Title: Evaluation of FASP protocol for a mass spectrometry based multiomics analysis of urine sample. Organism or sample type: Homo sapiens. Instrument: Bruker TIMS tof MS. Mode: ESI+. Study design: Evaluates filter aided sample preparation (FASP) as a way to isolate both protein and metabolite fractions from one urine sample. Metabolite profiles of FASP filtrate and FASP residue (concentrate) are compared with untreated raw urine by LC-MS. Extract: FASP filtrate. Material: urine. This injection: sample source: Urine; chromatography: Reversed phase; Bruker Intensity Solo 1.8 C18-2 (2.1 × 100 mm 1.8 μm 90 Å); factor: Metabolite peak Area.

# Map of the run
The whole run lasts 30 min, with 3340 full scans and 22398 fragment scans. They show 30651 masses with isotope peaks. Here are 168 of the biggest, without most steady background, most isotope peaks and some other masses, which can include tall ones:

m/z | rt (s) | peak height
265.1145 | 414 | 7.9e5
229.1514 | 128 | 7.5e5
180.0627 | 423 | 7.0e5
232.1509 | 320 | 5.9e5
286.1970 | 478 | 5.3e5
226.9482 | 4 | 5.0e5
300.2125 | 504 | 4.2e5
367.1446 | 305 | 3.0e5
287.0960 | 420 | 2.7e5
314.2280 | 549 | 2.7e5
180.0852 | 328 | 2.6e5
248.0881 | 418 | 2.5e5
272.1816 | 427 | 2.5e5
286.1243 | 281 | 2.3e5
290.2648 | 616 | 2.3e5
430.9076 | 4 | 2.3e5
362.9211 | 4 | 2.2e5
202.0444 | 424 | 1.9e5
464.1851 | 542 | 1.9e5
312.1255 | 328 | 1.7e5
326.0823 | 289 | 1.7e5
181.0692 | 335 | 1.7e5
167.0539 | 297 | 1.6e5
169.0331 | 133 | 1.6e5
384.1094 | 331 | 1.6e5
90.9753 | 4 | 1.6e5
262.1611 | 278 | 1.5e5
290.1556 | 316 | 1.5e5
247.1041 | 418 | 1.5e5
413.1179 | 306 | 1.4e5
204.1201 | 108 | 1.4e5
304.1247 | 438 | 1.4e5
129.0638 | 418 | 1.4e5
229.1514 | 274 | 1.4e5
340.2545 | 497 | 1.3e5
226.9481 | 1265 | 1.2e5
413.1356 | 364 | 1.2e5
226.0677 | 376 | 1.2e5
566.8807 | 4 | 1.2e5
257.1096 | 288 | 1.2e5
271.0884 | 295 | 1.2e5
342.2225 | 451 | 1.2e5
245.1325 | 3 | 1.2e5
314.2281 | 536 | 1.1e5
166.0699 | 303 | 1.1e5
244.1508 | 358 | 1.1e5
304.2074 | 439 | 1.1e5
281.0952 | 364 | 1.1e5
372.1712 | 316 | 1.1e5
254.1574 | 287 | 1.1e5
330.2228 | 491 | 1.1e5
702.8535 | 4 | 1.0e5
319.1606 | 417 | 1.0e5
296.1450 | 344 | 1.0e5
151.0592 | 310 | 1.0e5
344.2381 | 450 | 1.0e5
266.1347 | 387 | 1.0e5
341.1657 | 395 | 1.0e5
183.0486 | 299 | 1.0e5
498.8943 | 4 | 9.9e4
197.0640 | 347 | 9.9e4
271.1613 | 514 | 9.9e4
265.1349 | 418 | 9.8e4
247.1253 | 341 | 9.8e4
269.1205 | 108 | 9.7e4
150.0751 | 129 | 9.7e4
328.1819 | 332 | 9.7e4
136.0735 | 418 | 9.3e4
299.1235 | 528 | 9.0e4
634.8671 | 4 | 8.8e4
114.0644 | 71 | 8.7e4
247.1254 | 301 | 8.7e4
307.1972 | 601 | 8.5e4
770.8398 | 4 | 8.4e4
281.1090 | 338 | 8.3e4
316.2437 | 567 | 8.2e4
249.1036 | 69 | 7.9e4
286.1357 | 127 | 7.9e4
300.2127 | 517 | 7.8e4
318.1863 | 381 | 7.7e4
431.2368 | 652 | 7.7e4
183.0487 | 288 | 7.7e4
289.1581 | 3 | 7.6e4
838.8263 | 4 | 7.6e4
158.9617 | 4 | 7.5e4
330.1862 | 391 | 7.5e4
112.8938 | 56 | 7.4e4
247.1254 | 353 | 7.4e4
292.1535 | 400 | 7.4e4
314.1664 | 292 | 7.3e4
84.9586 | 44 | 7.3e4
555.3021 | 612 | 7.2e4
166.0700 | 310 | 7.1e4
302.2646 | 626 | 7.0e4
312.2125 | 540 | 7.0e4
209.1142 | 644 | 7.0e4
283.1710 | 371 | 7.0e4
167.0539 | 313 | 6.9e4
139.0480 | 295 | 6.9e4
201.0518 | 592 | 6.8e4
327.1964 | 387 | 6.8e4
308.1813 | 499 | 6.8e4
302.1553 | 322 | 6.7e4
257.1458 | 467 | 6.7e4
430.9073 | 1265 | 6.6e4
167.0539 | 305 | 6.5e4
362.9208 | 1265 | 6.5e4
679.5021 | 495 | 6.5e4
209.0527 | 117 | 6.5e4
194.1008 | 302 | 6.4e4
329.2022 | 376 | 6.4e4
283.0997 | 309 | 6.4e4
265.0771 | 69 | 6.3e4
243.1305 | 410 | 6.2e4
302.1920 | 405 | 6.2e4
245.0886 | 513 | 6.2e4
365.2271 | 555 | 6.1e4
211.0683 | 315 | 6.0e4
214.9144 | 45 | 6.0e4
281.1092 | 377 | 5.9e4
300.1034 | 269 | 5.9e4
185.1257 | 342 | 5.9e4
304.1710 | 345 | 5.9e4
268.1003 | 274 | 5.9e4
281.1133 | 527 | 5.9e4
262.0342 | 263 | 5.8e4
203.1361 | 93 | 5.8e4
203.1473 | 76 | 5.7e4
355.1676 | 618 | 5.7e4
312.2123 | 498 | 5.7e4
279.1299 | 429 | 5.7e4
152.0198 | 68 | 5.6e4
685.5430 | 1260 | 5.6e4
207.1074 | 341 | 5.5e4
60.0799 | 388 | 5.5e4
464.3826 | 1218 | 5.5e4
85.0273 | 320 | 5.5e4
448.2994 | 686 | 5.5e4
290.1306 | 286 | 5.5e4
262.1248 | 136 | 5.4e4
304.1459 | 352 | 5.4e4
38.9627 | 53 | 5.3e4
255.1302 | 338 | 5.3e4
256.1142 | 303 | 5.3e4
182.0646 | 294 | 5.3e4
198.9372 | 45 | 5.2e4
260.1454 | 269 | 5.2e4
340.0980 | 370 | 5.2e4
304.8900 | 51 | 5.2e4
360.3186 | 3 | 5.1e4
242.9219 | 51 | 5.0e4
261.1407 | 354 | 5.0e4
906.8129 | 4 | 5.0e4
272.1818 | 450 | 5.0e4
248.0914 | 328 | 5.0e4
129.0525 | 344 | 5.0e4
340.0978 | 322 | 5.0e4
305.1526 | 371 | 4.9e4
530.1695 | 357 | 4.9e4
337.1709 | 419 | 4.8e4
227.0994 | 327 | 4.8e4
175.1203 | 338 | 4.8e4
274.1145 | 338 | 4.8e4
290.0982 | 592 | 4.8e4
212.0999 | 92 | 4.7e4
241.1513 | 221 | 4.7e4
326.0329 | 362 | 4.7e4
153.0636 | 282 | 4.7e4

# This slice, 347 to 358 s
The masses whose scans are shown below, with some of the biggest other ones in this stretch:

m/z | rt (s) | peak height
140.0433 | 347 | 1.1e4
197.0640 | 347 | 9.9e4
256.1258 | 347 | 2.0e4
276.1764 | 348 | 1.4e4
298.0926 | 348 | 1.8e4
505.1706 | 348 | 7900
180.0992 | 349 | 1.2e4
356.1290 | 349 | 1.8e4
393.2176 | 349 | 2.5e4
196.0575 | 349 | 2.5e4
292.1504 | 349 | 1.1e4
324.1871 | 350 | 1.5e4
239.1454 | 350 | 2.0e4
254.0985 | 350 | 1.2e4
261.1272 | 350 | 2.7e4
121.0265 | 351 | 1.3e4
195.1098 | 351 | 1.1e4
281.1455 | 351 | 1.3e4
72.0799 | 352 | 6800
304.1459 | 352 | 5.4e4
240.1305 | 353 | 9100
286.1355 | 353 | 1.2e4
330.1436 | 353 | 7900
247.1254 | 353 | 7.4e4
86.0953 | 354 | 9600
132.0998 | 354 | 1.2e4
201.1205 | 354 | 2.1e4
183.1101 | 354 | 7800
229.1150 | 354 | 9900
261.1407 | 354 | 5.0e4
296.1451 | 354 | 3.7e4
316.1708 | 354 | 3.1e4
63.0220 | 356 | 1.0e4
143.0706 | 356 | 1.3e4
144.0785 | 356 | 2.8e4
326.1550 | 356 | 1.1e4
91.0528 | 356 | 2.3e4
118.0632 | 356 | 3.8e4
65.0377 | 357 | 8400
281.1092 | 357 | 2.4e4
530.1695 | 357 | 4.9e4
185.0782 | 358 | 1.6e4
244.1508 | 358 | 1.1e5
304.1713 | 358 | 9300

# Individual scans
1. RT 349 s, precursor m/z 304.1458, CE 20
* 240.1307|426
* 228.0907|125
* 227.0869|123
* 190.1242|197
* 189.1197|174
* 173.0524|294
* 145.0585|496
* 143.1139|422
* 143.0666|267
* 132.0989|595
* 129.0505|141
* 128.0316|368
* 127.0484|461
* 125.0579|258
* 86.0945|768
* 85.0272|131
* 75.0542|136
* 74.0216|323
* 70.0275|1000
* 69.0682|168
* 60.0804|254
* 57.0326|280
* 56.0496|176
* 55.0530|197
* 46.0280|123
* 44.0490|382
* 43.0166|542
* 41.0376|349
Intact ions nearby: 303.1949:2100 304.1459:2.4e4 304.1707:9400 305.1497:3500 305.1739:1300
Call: Likely formula C12H21N3O6 ([M+H]+, ion C12H22N3O6+). Estimated probability 0.97.

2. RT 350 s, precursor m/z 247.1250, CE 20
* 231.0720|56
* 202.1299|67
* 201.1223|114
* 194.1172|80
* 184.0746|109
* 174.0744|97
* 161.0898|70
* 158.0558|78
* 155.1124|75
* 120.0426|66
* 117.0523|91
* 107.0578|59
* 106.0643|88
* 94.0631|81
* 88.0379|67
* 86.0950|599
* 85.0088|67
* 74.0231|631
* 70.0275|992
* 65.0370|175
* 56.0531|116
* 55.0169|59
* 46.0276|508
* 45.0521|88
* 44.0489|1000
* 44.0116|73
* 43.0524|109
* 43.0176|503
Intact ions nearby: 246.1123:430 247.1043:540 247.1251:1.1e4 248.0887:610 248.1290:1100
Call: Likely formula C10H18N2O5 ([M+H]+, ion C10H19N2O5+). Estimated probability 0.95.
Ranked candidates for C10H18N2O5 [M+H]+:
- beta-Aspartylleucine, CC(C)CC(NC(=O)CC(N)C(=O)O)C(=O)O, p=35%
- something else, p=65%

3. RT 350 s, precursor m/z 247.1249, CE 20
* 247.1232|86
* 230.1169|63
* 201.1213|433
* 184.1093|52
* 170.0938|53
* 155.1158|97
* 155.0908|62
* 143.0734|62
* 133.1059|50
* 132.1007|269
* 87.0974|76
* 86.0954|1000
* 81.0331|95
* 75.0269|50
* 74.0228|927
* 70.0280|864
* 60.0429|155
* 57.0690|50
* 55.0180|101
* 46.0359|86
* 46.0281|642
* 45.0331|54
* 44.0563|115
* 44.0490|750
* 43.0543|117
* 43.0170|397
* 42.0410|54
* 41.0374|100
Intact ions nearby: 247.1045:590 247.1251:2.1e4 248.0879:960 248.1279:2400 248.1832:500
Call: Likely formula C10H18N2O5 ([M+H]+, ion C10H19N2O5+). Estimated probability 0.97.
Ranked candidates for C10H18N2O5 [M+H]+:
- beta-Aspartylleucine, CC(C)CC(NC(=O)CC(N)C(=O)O)C(=O)O, p=35%
- something else, p=65%

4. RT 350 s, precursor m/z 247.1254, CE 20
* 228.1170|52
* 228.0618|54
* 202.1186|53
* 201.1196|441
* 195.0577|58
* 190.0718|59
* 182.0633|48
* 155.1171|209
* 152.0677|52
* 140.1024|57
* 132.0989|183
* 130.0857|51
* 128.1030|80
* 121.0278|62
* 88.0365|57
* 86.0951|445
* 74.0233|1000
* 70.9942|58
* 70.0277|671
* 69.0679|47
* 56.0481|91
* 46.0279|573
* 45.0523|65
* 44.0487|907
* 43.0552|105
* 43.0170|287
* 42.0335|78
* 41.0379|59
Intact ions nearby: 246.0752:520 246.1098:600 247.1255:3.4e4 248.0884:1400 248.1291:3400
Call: Likely formula C10H18N2O5 ([M+H]+, ion C10H19N2O5+). Estimated probability 0.97.
Ranked candidates for C10H18N2O5 [M+H]+:
- beta-Aspartylleucine, CC(C)CC(NC(=O)CC(N)C(=O)O)C(=O)O, p=35%
- something else, p=65%

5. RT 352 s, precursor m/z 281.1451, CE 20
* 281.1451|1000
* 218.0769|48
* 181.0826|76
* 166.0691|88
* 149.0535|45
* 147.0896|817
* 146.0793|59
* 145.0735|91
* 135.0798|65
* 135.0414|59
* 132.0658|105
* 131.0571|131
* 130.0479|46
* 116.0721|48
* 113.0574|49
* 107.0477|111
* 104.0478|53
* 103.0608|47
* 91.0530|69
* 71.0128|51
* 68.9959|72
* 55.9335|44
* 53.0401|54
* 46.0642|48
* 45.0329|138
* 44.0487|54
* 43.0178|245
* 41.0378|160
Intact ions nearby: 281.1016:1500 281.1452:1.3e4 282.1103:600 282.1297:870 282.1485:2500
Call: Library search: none. No confident formula. Low-mass fragments fit 146.0793 C6H12NO3+, 53.0401 C4H5+, 45.0329 C2H5O+, 43.0178 C2H3O+, 41.0378 C3H5+.

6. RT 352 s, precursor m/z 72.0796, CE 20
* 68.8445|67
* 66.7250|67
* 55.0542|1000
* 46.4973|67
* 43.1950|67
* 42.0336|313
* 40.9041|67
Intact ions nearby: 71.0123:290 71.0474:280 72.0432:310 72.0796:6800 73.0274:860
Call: Ion formula probably C4H10N+. Estimated probability 0.64.
Ranked candidates for C4H9N [M+H]+:
- Pyrrolidine, C1CCNC1, p=35%
- something else, p=65%

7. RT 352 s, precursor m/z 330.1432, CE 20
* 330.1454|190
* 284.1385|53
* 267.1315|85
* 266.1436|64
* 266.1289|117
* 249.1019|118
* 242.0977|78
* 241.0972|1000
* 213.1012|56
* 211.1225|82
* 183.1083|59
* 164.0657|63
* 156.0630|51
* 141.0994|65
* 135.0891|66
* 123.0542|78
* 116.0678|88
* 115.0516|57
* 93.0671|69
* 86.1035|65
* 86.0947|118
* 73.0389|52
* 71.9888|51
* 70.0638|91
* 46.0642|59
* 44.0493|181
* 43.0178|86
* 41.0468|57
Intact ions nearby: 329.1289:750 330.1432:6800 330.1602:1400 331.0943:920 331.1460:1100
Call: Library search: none. No confident formula. Mass differences fit CH2O2 + H2O to 266.1289. Low-mass fragments fit 86.0947 C5H12N+, 70.0638 C4H8N+, 46.0642 C2H8N+, 44.0493 C2H6N+, 43.0178 C2H3O+.

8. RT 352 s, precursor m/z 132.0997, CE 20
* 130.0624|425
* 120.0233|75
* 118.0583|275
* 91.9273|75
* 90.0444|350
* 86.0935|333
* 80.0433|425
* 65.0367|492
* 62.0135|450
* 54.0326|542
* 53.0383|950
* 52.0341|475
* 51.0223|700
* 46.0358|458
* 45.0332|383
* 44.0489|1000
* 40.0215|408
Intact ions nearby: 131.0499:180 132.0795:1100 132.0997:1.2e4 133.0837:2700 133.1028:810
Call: Comes out with scan 3, whose fragments include this mass, so it may be a piece formed before the scan. From this scan alone: Composition C6H14NO2+; not identified further. This scan alone may not settle the call. Estimated probability 0.98.
Ranked candidates for C6H13NO2 [M+H]+:
- Leucine, CC(C)CC(N)C(=O)O, p=11%
- Isoleucine, CCC(C)C(N)C(=O)O, p=4%
- N-Methylvaline, CNC(C(=O)O)C(C)C, p=3%
- something else, p=82%

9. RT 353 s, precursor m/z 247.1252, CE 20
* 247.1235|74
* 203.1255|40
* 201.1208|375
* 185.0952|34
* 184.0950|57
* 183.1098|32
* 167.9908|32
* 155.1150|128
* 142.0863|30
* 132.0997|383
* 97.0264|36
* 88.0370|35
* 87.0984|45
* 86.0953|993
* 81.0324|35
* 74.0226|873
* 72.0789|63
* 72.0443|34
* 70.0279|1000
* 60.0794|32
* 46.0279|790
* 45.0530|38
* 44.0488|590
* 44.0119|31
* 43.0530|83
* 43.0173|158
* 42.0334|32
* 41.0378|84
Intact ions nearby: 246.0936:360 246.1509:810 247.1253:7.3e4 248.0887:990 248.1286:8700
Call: Likely formula C10H18N2O5 ([M+H]+, ion C10H19N2O5+). Estimated probability 0.99.
Ranked candidates for C10H18N2O5 [M+H]+:
- beta-Aspartylleucine, CC(C)CC(NC(=O)CC(N)C(=O)O)C(=O)O, p=35%
- something else, p=65%

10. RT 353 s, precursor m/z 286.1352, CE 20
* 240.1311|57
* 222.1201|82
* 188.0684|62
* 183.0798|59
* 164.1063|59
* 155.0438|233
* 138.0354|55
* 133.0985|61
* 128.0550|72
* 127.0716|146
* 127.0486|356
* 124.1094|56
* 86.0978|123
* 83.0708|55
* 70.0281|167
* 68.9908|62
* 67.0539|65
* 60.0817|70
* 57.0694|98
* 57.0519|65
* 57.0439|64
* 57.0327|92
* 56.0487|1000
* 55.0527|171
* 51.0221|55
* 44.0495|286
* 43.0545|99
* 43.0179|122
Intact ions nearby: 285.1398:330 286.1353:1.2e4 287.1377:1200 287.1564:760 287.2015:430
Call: Comes out with scan 1, and the two masses fit one molecule, C12H21N3O6, as [M+H]+ there and [M+H-H2O]+ here. That would make the ion C12H20N3O5+.

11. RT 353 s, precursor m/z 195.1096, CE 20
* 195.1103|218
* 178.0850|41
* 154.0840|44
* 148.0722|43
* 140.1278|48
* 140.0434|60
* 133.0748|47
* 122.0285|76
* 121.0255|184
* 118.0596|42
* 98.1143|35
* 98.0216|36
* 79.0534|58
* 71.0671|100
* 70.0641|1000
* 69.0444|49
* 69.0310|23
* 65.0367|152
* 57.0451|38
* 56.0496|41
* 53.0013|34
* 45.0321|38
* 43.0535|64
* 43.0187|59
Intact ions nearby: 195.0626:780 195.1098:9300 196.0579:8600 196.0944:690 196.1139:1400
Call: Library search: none. Candidate ion formulas, none certain: C10H15N2O2+, score 0.34. Low-mass fragments fit 70.0641 C4H8N+, 43.0535 C3H7+, 43.0187 C2H3O+. Often a marker: 70.0641 (proline immonium); isomers are possible.

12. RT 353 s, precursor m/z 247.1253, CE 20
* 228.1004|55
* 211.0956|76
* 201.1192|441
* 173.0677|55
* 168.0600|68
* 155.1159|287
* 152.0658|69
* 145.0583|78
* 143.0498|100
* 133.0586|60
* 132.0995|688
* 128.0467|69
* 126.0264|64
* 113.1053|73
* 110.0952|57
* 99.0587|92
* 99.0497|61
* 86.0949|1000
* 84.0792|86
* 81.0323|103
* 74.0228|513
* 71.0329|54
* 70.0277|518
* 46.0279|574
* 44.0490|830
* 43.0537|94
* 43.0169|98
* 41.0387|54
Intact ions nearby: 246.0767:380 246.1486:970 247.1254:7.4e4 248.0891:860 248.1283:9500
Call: Likely formula C10H18N2O5 ([M+H]+, ion C10H19N2O5+). Estimated probability 0.96.
Ranked candidates for C10H18N2O5 [M+H]+:
- beta-Aspartylleucine, CC(C)CC(NC(=O)CC(N)C(=O)O)C(=O)O, p=35%
- something else, p=65%

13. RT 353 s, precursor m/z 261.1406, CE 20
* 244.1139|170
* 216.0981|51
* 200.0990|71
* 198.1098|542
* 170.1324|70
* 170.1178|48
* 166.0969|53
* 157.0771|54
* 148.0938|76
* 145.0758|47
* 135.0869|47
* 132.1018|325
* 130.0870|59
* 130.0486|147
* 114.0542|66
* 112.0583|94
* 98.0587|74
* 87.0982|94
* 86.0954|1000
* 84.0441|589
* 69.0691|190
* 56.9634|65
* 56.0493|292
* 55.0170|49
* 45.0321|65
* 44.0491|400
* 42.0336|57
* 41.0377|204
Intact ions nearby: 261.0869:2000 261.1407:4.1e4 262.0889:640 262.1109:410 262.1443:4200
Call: Likely formula C11H20N2O5 ([M+H]+, ion C11H21N2O5+). Estimated probability 0.81. Class: Carboxylic acids and derivatives.

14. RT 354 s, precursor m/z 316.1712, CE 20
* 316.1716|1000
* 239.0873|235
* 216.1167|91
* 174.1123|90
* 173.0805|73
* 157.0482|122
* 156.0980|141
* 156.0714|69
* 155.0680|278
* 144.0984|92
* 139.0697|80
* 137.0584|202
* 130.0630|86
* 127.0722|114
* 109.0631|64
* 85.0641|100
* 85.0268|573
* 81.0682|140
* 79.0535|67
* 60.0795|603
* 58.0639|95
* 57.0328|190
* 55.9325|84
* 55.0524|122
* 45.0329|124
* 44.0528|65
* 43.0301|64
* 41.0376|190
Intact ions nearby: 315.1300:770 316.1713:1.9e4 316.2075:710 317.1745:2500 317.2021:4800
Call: Ion formula probably C15H26NO6+. Estimated probability 0.60. Class: Fatty Acyls.

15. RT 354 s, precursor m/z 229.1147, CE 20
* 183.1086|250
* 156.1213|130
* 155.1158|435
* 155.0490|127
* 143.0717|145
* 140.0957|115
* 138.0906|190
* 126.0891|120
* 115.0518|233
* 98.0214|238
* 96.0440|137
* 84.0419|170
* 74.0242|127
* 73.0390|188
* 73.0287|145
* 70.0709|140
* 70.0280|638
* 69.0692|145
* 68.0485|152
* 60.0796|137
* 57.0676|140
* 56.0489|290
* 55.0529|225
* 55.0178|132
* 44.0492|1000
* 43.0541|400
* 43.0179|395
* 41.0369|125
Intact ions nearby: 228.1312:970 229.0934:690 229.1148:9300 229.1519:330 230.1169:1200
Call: Ion formula probably C10H17N2O4+. This ion alone may not settle the call. Estimated probability 0.58.

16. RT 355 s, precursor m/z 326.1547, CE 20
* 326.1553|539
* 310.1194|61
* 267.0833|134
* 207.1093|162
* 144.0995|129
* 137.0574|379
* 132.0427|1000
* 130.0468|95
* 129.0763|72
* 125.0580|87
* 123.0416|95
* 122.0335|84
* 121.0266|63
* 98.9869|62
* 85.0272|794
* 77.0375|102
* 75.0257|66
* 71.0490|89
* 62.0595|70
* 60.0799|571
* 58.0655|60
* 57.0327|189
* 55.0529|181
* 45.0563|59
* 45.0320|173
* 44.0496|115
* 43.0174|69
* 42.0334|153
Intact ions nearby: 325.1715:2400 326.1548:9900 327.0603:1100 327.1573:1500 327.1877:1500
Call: Ion formula probably C14H25NNaO6+. This ion alone may not settle the call. Estimated probability 0.83.

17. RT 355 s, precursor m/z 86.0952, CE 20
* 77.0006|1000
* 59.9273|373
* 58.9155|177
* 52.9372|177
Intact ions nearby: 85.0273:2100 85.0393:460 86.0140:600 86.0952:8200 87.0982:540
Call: Composition C5H12N+; not identified further. This scan alone may not settle the call. Much of the strong signal is not assigned to this ion.

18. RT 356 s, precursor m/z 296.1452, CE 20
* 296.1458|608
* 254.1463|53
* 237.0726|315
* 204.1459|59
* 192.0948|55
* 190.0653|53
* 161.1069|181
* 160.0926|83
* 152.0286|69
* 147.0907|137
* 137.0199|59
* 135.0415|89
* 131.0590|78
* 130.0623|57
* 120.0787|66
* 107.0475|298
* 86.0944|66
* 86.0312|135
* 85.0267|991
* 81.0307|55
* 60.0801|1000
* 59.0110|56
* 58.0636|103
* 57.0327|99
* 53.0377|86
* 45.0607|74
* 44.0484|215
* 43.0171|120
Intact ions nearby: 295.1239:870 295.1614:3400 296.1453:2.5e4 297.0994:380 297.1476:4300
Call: Likely formula C15H21NO5 ([M+H]+, ion C15H22NO5+). This scan alone may not settle the call. Estimated probability 0.70.

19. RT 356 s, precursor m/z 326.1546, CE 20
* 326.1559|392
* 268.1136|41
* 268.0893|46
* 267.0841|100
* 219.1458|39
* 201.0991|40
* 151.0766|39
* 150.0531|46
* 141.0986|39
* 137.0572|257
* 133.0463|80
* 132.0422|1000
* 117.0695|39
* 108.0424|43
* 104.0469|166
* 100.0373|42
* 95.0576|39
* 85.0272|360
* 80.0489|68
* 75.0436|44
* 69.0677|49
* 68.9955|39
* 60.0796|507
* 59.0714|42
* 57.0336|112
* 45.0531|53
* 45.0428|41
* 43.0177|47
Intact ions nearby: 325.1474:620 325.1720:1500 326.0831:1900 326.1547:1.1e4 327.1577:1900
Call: Ion formula probably C14H25NNaO6+. This ion alone may not settle the call. Estimated probability 0.57.

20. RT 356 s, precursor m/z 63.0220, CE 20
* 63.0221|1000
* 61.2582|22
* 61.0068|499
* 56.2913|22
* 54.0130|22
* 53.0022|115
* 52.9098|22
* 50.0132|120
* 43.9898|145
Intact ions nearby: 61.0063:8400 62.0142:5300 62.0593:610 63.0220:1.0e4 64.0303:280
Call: Composition C5H3+; not identified further. May be an in-source fragment.

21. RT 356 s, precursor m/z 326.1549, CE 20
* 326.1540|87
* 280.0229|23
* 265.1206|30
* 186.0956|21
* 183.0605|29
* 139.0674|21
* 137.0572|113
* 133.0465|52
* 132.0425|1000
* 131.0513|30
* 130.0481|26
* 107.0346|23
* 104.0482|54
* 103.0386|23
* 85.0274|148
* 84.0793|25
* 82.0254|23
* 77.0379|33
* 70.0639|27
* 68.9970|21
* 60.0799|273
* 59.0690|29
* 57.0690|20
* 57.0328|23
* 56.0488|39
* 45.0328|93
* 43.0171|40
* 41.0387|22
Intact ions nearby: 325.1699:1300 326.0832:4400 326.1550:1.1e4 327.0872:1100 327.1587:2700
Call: Ion formula probably C14H25NNaO6+. This ion alone may not settle the call. Estimated probability 0.52.

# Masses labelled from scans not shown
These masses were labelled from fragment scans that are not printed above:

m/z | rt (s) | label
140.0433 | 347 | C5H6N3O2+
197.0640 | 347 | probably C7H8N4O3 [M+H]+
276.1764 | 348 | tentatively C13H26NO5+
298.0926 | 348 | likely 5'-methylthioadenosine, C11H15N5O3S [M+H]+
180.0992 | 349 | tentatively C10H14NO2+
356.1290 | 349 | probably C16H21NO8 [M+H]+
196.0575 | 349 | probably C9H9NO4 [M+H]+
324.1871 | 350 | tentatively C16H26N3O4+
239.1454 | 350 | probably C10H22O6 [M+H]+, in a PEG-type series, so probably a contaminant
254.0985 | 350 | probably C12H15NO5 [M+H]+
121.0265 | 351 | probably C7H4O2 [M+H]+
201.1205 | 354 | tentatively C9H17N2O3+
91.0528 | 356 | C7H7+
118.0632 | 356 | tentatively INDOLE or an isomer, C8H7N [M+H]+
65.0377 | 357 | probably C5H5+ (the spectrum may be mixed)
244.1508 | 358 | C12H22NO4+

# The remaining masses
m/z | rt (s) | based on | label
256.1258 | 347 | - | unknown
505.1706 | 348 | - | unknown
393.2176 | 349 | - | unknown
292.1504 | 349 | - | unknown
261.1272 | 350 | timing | probably [M+Na]+ of the molecule that gives 239.1454 (C10H22O6), in a PEG-type series, so probably a contaminant
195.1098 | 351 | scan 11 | unknown
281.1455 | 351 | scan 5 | unknown
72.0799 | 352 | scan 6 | tentatively C4H10N+
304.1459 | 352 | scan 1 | probably C12H21N3O6 [M+H]+
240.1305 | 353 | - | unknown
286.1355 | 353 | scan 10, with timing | probably [M+H-H2O]+ of the molecule that gives 304.1459 (C12H21N3O6)
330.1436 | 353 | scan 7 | unknown
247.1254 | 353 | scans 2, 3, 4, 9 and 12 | probably C10H18N2O5 [M+H]+
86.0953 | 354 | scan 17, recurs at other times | probably C5H12N+ (the spectrum may be mixed) (perhaps background, or a peak's tail)
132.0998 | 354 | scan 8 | probably C6H14NO2+
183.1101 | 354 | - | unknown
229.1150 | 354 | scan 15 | tentatively C10H17N2O4+
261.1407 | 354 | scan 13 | probably C11H20N2O5 [M+H]+
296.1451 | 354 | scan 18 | probably C15H21NO5 [M+H]+
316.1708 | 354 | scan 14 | tentatively C15H26NO6+
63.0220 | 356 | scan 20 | probably C5H3+
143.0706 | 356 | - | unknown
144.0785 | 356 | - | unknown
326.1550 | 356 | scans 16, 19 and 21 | tentatively C14H25NNaO6+
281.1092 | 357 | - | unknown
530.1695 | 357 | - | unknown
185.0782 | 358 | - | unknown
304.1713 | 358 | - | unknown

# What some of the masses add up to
- At 350 s, 2 masses probably come from one molecule, C10H22O6, in a PEG-type series, so probably a contaminant: 239.1454 [M+H]+ and 261.1272 [M+Na]+.
- At 352 s, 2 masses probably come from one molecule, C12H21N3O6: 304.1459 [M+H]+ and 286.1355 [M+H-H2O]+.